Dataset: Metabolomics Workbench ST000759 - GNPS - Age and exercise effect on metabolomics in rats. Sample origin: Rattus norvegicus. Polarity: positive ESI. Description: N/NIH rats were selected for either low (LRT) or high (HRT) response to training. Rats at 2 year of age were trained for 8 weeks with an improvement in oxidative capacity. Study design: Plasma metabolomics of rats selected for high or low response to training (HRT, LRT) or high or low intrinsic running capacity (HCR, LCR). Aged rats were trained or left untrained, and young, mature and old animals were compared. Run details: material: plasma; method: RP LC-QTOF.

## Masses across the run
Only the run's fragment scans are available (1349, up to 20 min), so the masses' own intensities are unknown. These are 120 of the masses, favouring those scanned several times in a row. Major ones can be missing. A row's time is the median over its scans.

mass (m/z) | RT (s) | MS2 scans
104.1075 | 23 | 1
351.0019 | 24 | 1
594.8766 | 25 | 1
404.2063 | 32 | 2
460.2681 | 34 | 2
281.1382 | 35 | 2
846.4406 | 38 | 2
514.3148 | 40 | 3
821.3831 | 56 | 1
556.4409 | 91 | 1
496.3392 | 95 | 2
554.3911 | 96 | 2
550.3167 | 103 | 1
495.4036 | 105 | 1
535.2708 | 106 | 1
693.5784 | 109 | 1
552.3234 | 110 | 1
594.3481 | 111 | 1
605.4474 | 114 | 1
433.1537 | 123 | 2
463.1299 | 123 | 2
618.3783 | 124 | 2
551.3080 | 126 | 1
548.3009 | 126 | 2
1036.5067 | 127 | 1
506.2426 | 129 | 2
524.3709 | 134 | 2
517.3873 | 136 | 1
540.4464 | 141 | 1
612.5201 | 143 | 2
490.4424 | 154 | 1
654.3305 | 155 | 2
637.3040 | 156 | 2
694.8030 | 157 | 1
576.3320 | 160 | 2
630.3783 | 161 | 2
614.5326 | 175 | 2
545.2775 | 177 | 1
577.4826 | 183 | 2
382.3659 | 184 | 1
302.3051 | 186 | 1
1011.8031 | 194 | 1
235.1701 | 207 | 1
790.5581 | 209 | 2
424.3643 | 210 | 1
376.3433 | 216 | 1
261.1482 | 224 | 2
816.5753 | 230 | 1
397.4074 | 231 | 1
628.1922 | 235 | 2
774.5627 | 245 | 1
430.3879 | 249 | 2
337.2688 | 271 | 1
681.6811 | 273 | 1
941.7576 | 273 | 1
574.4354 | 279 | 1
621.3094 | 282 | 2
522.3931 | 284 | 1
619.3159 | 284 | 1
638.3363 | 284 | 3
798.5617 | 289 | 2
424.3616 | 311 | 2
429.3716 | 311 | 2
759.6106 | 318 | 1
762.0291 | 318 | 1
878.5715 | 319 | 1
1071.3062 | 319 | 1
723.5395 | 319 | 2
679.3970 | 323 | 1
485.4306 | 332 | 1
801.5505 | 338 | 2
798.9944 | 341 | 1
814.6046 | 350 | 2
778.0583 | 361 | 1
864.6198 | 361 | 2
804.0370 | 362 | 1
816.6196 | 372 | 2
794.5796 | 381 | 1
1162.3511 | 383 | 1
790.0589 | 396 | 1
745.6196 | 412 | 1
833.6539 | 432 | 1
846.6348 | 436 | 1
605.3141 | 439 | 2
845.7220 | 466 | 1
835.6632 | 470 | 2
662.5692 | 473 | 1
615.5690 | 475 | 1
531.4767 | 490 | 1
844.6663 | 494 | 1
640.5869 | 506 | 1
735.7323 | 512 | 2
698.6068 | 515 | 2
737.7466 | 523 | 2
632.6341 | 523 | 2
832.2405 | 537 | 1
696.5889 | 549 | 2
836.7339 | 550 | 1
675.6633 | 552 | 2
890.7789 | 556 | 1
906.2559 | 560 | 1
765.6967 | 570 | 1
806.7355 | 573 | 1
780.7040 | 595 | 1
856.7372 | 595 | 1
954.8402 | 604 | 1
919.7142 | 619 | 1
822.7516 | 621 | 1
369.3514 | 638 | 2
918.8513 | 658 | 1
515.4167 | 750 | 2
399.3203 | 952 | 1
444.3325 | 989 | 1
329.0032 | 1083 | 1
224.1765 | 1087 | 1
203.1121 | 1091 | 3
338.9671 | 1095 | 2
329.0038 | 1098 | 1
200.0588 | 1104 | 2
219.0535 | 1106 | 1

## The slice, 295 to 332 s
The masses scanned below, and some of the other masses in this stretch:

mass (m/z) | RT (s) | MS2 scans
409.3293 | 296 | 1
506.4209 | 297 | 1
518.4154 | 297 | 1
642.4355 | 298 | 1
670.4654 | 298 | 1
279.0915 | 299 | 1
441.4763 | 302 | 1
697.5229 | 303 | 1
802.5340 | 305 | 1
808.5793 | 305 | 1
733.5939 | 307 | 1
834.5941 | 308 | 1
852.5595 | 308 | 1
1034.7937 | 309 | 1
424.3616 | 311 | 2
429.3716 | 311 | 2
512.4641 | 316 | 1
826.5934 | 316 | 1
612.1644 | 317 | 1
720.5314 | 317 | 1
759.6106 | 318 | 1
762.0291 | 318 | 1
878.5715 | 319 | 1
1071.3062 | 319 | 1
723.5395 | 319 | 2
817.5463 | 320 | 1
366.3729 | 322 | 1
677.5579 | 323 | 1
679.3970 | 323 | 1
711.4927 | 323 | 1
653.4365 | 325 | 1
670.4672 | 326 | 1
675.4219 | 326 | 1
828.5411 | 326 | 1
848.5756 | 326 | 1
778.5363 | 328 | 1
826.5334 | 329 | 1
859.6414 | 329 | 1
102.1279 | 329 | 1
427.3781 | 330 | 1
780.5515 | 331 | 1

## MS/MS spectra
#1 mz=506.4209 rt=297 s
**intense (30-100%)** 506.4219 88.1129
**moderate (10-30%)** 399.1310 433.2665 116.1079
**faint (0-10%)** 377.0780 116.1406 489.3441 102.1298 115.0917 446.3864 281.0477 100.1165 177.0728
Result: Small ions: 116.1079 C6H14NO+, 88.1129 C5H14N+.

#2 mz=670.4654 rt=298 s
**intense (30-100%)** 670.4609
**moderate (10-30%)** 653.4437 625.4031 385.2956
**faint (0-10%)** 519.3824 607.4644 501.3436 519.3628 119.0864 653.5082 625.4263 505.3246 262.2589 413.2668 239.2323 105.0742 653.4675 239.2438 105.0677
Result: Losses from the precursor: NH3 to 653.4437. Small ions: 119.0864 C9H11+.

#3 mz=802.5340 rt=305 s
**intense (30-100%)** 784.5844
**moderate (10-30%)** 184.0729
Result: Ion formula probably C46H77NO8P+. Some main peaks are unassigned, so the spectrum may be mixed.

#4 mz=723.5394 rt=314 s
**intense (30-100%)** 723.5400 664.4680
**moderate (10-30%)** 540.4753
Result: A weak lead: SM 34:2;O2, C39H77N2O6P, [M+Na]+. Confidence 0.55.
Annotated peaks:
  540.4753 = C34H63NNaO2+
  664.4680 = C36H68NNaO6P+ (loss of C3H9N)
  723.5400 = C39H77N2NaO6P+ (precursor)

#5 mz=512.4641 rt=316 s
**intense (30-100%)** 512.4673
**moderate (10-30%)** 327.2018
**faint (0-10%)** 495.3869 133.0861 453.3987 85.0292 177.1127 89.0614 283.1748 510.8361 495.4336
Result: Ion formula probably C31H62NO4+.

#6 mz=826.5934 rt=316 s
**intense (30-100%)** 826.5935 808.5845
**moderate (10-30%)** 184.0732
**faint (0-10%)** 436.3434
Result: Likely the lipid PC 38:4;O (C46H84NO9P, [M+H]+). Confidence 0.71.
Annotated peaks:
  184.0732 = C5H15NO4P+
  808.5845 = C46H83NO8P+ (loss of H2O)
  826.5935 = C46H85NO9P+ (precursor)

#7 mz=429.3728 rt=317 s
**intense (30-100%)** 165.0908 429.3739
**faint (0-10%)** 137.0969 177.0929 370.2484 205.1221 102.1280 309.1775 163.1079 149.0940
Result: The ion is C29H49O2+. Confidence 0.95. Class: Prenol lipids. This scan alone may not settle the call.
Annotated peaks:
  137.0969 = C9H13O+
  165.0908 = C10H13O2+
  429.3739 = C29H49O2+ (precursor)
Chance of each structure for C29H48O2 [M+H]+:
  Cc1c(C)c2c(c(C)c1O)CCC(C)(C=CCC(C)CCCC(C)CCCC(C)C)O2 21%
  none of these 79%

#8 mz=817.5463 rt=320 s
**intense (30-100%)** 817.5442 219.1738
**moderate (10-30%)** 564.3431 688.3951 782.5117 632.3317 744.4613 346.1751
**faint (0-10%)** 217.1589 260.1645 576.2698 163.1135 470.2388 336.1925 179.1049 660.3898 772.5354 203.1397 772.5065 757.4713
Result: Ion C48H73N4O7+, likely [M+NH4]+ of C48H69N3O7; structure open. Confidence 0.74. Class: Benzene and substituted derivatives.
Annotated peaks:
  217.1589 = C15H21O+
  260.1645 = C16H22NO2+
  564.3431 = C33H46N3O5+
  576.2698 = C32H38N3O7+
  632.3317 = C36H46N3O7+
  688.3951 = C40H54N3O7+
  744.4613 = C44H62N3O7+ (loss of C4H11N)
  782.5117 = C48H68N3O6+ (loss of H2O + NH3)
  817.5442 = C48H73N4O7+ (precursor)
Chance of each structure for C48H69N3O7 [M+NH4]+:
  CC(C)(C)c1cc(Cn2c(=O)n(Cc3cc(C(C)(C)C)c(O)c(C(C)(C)C)c3)c(=O)n(C(O)c3cc(C(C)(C)C)c(O)c(C(C)(C)C)c3)c2=O)cc(C(C)(C)C)c1O (in silico) 12%
  CC(C)(C)c1cc(Cn2c(=O)n(Cc3cc(C(C)(C)C)c(O)c(C(C)(C)C)c3)c(=O)n(Cc3cc(C(C)(C)C)c(O)c(C(C)(C)CO)c3)c2=O)cc(C(C)(C)C)c1O (in silico) 4%
  none of these 84%

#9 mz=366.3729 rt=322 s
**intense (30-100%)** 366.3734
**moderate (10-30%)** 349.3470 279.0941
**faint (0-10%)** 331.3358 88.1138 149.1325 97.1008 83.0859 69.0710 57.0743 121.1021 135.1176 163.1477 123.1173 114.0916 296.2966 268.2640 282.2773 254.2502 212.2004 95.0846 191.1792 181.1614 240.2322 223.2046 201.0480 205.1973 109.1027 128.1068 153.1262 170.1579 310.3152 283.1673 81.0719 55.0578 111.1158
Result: Losses from the precursor: NH3 to 349.3470. Small ions: 149.1325 C11H17+, 135.1176 C10H15+, 123.1173 C9H15+, 121.1021 C9H13+, 97.1008 C7H13+, 83.0859 C6H11+, 69.0710 C5H9+.

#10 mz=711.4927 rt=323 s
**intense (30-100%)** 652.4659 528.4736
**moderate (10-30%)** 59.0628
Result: Ion formula probably C42H67N2O7+. Another ion of the same compound would help confirm this.

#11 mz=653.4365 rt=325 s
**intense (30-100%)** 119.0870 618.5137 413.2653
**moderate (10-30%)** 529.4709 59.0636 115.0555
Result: Ion formula probably C40H61O7+. Another ion of the same compound would help confirm this.

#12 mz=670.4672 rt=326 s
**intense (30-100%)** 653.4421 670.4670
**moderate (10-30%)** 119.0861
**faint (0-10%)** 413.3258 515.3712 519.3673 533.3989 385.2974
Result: Ion C40H64NO7+, likely [M+NH4]+ of C40H60O7; structure open. Confidence 0.79.
Annotated peaks:
  119.0861 = C9H11+
  413.3258 = C24H45O5+
  653.4421 = C40H61O7+ (loss of NH3)
  670.4670 = C40H64NO7+ (precursor)

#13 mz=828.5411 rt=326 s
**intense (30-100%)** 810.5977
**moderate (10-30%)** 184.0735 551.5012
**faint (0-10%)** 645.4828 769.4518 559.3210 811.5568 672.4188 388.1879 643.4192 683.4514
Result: Ion formula probably C46H78NNaO8P+. What was isolated is the M+2 isotope of that ion.

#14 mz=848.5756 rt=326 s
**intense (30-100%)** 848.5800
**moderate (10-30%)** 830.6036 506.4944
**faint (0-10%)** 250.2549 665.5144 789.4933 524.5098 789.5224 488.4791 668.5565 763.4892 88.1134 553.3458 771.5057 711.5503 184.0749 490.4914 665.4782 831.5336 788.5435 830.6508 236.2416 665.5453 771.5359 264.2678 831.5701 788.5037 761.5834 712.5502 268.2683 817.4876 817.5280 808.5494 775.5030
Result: Ion formula probably C46H84NNaO9P+. Confidence 0.82. Class: Glycerophospholipids. This scan alone may not settle the call.
Annotated peaks:
  250.2549 = C17H32N+
  488.4791 = C31H63NNaO+
  553.3458 = C25H55NaO9P+
  763.4892 = C41H73NaO9P+ (loss of C5H11N)
  848.5800 = C46H84NNaO9P+ (precursor)

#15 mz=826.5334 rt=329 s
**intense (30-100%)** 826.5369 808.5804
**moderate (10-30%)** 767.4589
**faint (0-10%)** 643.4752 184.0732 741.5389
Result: The ion is C46H78NNaO8P+. Another ion of the same compound would help confirm this.

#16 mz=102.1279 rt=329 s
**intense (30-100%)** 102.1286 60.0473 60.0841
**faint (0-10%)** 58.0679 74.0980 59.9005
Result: Ion formula probably C6H16N+.

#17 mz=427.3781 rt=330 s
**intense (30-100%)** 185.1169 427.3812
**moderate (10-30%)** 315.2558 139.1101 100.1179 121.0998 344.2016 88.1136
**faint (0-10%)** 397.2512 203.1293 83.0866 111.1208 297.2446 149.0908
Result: Ion C26H51O4+, likely [M+H]+ of C26H50O4; structure open. Confidence 0.92. Class: Fatty Acyls. This scan alone may not settle the call.
Annotated peaks:
  83.0866 = C6H11+
  185.1169 = C10H17O3+
  203.1293 = C10H19O4+
  297.2446 = C18H33O3+
  315.2558 = C18H35O4+
  427.3812 = C26H51O4+ (precursor)

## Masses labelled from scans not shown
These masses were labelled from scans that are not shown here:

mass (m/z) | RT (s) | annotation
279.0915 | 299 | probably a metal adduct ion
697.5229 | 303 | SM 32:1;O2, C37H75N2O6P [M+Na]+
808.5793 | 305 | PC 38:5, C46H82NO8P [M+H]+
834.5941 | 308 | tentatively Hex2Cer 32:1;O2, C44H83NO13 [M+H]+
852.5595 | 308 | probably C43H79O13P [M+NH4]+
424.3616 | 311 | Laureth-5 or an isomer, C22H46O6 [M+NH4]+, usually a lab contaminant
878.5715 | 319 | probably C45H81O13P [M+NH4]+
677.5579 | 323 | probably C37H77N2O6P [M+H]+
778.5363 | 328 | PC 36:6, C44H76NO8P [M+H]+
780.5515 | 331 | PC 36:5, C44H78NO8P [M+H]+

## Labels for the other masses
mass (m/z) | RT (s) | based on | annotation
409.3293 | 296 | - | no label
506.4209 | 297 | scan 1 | no label
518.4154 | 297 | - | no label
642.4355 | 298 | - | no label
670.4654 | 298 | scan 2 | no label
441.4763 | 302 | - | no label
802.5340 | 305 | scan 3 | tentatively C46H77NO8P+ (the spectrum may be mixed)
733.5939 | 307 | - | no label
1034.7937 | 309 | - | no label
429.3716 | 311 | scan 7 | probably C29H49O2+
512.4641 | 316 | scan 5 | tentatively C31H62NO4+
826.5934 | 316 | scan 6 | likely PC 38:4;O, C46H84NO9P [M+H]+
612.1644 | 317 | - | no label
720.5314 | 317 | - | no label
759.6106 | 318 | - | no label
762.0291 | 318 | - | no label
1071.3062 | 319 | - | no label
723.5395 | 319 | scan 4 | tentatively SM 34:2;O2, C39H77N2O6P [M+Na]+
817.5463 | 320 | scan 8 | probably C48H69N3O7 [M+NH4]+
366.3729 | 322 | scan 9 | no label
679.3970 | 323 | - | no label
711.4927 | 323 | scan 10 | tentatively C42H67N2O7+
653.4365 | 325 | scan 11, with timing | probably [M+H]+ of the molecule that gives 670.4672 (C40H60O7)
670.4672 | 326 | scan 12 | probably C40H60O7 [M+NH4]+
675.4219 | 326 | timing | probably [M+Na]+ of the molecule that gives 670.4672 (C40H60O7)
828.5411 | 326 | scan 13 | perhaps an isotope peak of C46H78NNaO8P+
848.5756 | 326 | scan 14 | tentatively C46H84NNaO9P+
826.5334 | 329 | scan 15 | probably C46H78NNaO8P+
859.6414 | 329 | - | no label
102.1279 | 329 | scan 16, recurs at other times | tentatively C6H16N+ (perhaps background, or a peak's tail)
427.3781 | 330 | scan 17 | probably C26H50O4 [M+H]+

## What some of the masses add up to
- At 326 s, 3 masses probably come from one molecule, C40H60O7: 670.4672 [M+NH4]+, 653.4365 [M+H]+ and 675.4219 [M+Na]+.